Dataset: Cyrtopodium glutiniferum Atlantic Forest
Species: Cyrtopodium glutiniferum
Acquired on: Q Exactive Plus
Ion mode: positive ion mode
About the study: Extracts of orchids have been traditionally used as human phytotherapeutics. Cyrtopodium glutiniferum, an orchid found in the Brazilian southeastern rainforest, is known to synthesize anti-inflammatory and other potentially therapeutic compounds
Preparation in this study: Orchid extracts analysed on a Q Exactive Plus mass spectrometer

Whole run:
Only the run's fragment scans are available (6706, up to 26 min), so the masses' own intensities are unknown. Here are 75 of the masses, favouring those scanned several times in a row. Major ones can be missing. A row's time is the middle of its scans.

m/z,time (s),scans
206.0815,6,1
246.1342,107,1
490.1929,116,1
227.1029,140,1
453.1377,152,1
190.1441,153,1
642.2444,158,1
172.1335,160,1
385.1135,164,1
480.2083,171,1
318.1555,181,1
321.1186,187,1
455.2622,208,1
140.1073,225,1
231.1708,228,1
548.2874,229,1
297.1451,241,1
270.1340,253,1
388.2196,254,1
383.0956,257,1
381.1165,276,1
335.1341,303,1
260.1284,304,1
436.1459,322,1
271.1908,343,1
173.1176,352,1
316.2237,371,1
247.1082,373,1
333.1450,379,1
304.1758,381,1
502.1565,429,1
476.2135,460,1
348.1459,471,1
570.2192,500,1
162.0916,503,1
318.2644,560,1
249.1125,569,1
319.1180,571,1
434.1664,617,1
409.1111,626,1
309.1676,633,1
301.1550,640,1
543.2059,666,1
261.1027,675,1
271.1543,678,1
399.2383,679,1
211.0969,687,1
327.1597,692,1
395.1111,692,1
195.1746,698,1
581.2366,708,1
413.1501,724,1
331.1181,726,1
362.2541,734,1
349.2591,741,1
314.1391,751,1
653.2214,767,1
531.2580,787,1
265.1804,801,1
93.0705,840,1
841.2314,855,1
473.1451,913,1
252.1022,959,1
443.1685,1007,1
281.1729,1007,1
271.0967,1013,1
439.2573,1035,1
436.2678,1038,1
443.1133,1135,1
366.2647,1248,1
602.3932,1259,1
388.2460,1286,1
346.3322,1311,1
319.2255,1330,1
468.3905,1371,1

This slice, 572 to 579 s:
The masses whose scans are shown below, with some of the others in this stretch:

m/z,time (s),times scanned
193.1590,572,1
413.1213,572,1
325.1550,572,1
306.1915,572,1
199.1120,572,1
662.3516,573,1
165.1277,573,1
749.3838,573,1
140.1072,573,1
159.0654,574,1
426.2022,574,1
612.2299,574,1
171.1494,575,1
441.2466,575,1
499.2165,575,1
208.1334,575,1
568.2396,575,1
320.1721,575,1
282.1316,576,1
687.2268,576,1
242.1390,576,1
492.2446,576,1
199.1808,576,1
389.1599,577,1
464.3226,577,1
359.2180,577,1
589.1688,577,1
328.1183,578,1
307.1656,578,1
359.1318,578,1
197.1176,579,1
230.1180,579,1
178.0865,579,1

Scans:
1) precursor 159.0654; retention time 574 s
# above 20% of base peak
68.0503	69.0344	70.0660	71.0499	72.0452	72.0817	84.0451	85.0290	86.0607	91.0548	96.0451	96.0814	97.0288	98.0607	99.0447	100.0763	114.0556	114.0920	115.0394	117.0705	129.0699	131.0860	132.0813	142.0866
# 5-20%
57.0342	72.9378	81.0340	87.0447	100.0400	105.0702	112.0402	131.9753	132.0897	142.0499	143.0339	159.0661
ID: Neutral losses: C2H4O2 to 99.0447. Fragments with one fitting formula: 115.0394 C5H7O3+, 114.0556 C5H8NO2+, 112.0402 C5H6NO2+, 105.0702 C8H9+, 100.0400 C4H6NO2+, 99.0447 C5H7O2+, 98.0607 C5H8NO+, 97.0288 C5H5O2+, 96.0814 C6H10N+, 96.0451 C5H6NO+, 91.0548 C7H7+, 87.0447 C4H7O2+, 86.0607 C4H8NO+, 85.0290 C4H5O2+, 84.0451 C4H6NO+, 81.0340 C5H5O+, 71.0499 C4H7O+, 57.0342 C3H5O+. No formula scored well. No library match.

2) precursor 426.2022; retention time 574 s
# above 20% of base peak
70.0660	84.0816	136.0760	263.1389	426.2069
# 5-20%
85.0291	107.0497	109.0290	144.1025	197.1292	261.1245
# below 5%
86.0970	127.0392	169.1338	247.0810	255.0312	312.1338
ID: Fragments with one fitting formula: 144.1025 C7H14NO2+, 136.0760 C8H10NO+, 109.0290 C6H5O2+, 107.0497 C7H7O+, 85.0291 C4H5O2+, 84.0816 C5H10N+, 70.0660 C4H8N+. No formula scored well. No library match.

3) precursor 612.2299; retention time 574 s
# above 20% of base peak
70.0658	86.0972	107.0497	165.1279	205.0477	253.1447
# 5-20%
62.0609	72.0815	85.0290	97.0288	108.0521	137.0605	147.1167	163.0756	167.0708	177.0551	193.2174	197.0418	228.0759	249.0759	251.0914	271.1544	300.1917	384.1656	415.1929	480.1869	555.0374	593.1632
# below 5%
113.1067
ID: Best ion formula, uncertain: C28H38NO14+. Estimated probability 0.84.
Fragment ions:
85.0290: C4H5O2+
97.0288: C5H5O2+
107.0497: C7H7O+
137.0605: C8H9O2+
147.1167: C11H15+
163.0756: C10H11O2+
165.1279: C11H17O+
167.0708: C9H11O3+
177.0551: C10H9O3+
253.1447: C14H21O4+
271.1544: C14H23O5+
415.1929: C27H27O4+

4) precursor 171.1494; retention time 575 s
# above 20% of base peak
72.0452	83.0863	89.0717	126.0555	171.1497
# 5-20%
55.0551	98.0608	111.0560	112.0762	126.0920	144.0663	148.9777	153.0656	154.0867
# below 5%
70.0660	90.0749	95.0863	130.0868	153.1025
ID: C9H19N2O+; most likely C9H18N2O as [M+H]+. No structure assigned. Estimated probability 0.95.
Fragment ions:
55.0551: C4H7+
70.0660: C4H8N+
72.0452: C3H6NO+ (loss of C6H13N)
83.0863: C6H11+ (loss of C3H8N2O)
89.0717: C3H9N2O+ (loss of C6H10)
95.0863: C7H11+ (loss of C2H8N2O)
98.0608: C5H8NO+ (loss of C4H11N)
112.0762: C6H10NO+ (loss of C3H9N)
126.0920: C7H12NO+ (loss of C2H7N)
171.1497: precursor
Possible structures for C9H18N2O [M+H]+ (probability):
0.20 3-Cyclohexyl-1,1-dimethylurea, CN(C)C(=O)NC1CCCCC1
0.80 none of these

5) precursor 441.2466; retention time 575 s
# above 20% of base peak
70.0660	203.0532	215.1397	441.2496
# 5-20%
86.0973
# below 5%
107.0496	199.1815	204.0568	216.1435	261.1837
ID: Fragments with one fitting formula: 107.0496 C7H7O+, 86.0973 C5H12N+. No formula scored well. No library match.

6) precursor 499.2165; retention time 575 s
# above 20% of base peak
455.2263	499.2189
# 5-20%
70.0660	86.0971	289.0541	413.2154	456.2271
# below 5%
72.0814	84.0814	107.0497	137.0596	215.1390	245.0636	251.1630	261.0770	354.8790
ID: Fragments with one fitting formula: 107.0497 C7H7O+, 86.0971 C5H12N+, 84.0814 C5H10N+, 72.0814 C4H10N+. No formula scored well. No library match.

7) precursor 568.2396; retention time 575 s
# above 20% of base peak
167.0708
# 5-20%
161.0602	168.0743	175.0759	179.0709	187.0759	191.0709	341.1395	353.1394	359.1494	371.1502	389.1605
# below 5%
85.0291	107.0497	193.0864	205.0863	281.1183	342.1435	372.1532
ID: Tentatively Scorzonoside, COc1cc(C2Oc3c(OC)cc(C=CCO)cc3C2CO)cc(OC)c1OC1OC(CO)C(O)C(O)C1O or a related isomer (C27H34O12, [M+NH4]+). Estimated probability 0.52. Class: 2-arylbenzofuran flavonoids.
Fragment ions:
85.0291: C4H5O2+
107.0497: C7H7O+
161.0602: C10H9O2+
167.0708: C9H11O3+
175.0759: C11H11O2+
179.0709: C10H11O3+
187.0759: C12H11O2+
191.0709: C11H11O3+
193.0864: C11H13O3+
205.0863: C12H13O3+
281.1183: C18H17O3+
341.1395: C20H21O5+
371.1502: C21H23O6+
389.1605: C21H25O7+
Possible structures for C27H34O12 [M+NH4]+ (probability):
0.13 Scorzonoside, COc1cc(C2Oc3c(OC)cc(C=CCO)cc3C2CO)cc(OC)c1OC1OC(CO)C(O)C(O)C1O
0.04 COc1cc(C2Oc3c(OC)cc(C=CCO)cc3C2COC2OC(CO)C(O)C(O)C2O)cc(OC)c1O
0.83 none of these

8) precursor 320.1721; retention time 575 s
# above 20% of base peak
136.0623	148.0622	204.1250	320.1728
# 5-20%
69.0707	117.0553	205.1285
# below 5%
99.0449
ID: C15H22N5O3+; most likely C15H21N5O3 as [M+H]+. No structure assigned. Estimated probability 0.99.
Fragment ions:
69.0707: C5H9+
99.0449: C5H7O2+
117.0553: C5H9O3+
136.0623: C5H6N5+
148.0622: C6H6N5+
204.1250: C10H14N5+
320.1728: precursor

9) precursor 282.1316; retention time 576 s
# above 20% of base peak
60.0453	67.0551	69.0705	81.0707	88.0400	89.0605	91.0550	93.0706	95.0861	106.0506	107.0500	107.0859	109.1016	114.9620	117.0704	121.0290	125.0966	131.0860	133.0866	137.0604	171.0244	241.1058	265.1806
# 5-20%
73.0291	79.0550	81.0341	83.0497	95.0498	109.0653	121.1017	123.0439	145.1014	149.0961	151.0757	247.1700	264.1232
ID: Fragments with one fitting formula: 133.0866 C6H13O3+, 131.0860 C10H11+, 125.0966 C8H13O+, 121.1017 C9H13+, 117.0704 C9H9+, 109.1016 C8H13+, 109.0653 C7H9O+, 107.0859 C8H11+, 106.0506 C3H8NO3+, 95.0861 C7H11+, 95.0498 C6H7O+, 93.0706 C7H9+, 91.0550 C7H7+, 89.0605 C4H9O2+, 88.0400 C3H6NO2+, 83.0497 C5H7O+, 81.0707 C6H9+, 81.0341 C5H5O+, 79.0550 C6H7+, 73.0291 C3H5O2+, 69.0705 C5H9+, 67.0551 C5H7+. No formula scored well. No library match.

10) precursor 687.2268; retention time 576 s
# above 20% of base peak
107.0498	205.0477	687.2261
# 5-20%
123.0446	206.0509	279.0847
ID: C32H40NaO15+; most likely C32H40O15 as [M+Na]+. No structure assigned. Estimated probability 0.86.
Fragment ions:
107.0498: C7H7O+
123.0446: C7H7O2+
205.0477: C9H10NaO4+
279.0847: C12H16NaO6+
687.2261: precursor

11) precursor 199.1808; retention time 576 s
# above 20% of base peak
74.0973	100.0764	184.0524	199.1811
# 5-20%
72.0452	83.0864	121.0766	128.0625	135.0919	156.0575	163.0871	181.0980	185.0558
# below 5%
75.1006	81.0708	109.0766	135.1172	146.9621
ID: C11H23N2O+; most likely C11H22N2O as [M+H]+. No structure assigned. Estimated probability 0.94. Class: Organic carbonic acids and derivatives.
Fragment ions:
72.0452: C3H6NO+
74.0973: C4H12N+
81.0708: C6H9+
83.0864: C6H11+
100.0764: C5H10NO+ (loss of C6H13N)
109.0766: C6H9N2+
135.1172: C10H15+
199.1811: precursor
Possible structures for C11H22N2O [M+H]+ (probability):
0.16 3-cyclohexyl-1,1-diethylurea, CCN(CC)C(=O)NC1CCCCC1
0.05 3-(cyclopentylmethyl)-1,1-diethylurea, CCN(CC)C(=O)NCC1CCCC1
0.79 none of these

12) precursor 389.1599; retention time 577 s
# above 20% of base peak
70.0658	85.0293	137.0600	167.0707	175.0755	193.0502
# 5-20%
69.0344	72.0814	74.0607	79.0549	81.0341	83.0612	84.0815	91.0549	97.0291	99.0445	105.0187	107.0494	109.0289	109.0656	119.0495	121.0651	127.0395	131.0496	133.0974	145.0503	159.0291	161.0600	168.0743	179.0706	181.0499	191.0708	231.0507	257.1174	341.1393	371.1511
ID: Fragments with one fitting formula: 145.0503 C6H9O4+, 133.0974 C5H13N2O2+, 127.0395 C6H7O3+, 121.0651 C8H9O+, 119.0495 C8H7O+, 109.0656 C7H9O+, 109.0289 C6H5O2+, 107.0494 C7H7O+, 105.0187 C3H5O4+, 99.0445 C5H7O2+, 97.0291 C5H5O2+, 91.0549 C7H7+, 85.0293 C4H5O2+, 84.0815 C5H10N+, 83.0612 C4H7N2+, 81.0341 C5H5O+, 79.0549 C6H7+, 74.0607 C3H8NO+, 72.0814 C4H10N+, 70.0658 C4H8N+. No formula scored well. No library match.

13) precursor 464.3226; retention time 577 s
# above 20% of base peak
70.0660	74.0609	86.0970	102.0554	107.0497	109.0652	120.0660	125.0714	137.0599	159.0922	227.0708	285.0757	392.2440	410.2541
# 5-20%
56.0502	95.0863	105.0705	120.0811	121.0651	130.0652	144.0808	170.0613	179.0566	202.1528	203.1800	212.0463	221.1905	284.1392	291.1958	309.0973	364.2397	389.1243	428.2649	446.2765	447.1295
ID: Fragments with one fitting formula: 159.0922 C10H11N2+, 125.0714 C6H9N2O+, 121.0651 C8H9O+, 120.0811 C8H10N+, 120.0660 C4H10NO3+, 109.0652 C7H9O+, 107.0497 C7H7O+, 105.0705 C8H9+, 102.0554 C4H8NO2+, 95.0863 C7H11+, 86.0970 C5H12N+, 74.0609 C3H8NO+, 56.0502 C3H6N+. No formula scored well. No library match.

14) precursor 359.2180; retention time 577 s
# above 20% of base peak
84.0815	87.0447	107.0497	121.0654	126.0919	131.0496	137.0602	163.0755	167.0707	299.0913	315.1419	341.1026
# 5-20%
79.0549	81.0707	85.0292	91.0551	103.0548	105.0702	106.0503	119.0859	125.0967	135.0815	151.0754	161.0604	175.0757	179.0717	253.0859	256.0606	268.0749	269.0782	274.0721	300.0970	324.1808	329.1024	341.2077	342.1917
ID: Best ion formula, uncertain: C17H31N2O6+. This spectrum alone may not be enough to confirm it. Estimated probability 0.67.
Fragment ions:
79.0549: C6H7+
81.0707: C6H9+
84.0815: C5H10N+
85.0292: C4H5O2+
87.0447: C4H7O2+
91.0551: C7H7+
103.0548: C8H7+
105.0702: C8H9+
106.0503: C3H8NO3+
107.0497: C7H7O+
119.0859: C9H11+
121.0654: C8H9O+
125.0967: C8H13O+
126.0919: C7H12NO+
131.0496: C9H7O+
135.0815: C9H11O+
137.0602: C8H9O2+
151.0754: C9H11O2+
161.0604: C10H9O2+
163.0755: C10H11O2+
167.0707: C9H11O3+
175.0757: C11H11O2+
179.0717: C10H11O3+

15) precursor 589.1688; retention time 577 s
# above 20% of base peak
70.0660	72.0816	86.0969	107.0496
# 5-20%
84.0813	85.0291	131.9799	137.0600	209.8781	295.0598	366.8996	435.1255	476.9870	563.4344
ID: Appears at about the same time as scan 7, and together they fit one molecule, C27H34O12, as [M+NH4]+ there and [M+K]+ here. Without that clue: Fragments with one fitting formula: 107.0496 C7H7O+, 86.0969 C5H12N+, 85.0291 C4H5O2+, 84.0813 C5H10N+, 72.0816 C4H10N+, 70.0660 C4H8N+. No formula scored well. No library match.

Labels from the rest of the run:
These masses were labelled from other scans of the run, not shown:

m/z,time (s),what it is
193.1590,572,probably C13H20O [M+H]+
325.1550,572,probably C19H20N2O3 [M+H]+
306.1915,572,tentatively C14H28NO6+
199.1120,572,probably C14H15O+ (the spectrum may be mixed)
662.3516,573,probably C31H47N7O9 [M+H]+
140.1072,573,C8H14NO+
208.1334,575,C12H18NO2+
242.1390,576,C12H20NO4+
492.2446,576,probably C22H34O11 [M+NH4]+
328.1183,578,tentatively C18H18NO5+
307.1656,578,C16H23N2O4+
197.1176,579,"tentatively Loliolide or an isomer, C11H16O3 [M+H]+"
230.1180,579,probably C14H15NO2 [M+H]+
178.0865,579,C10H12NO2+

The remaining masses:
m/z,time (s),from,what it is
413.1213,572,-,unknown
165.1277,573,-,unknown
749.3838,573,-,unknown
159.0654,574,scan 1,unknown
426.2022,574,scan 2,unknown
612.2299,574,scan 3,tentatively C28H38NO14+
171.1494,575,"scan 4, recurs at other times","probably C9H18N2O [M+H]+ (perhaps background, or a peak's tail)"
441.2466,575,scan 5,unknown
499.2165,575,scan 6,unknown
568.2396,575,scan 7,"tentatively Scorzonoside or an isomer, C27H34O12 [M+NH4]+"
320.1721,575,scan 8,probably C15H21N5O3 [M+H]+
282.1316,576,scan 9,unknown
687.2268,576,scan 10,probably C32H40O15 [M+Na]+
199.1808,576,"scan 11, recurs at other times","probably C11H22N2O [M+H]+ (perhaps background, or a peak's tail)"
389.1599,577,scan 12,unknown
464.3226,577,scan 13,unknown
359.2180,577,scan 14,tentatively C17H31N2O6+
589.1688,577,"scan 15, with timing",probably [M+K]+ of the molecule that gives 568.2396 (tentatively Scorzonoside or an isomer)
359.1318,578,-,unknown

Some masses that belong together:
- At 575 s, 2 masses probably come from one molecule, tentatively Scorzonoside or an isomer (C27H34O12): 568.2396 [M+NH4]+ and 589.1688 [M+K]+.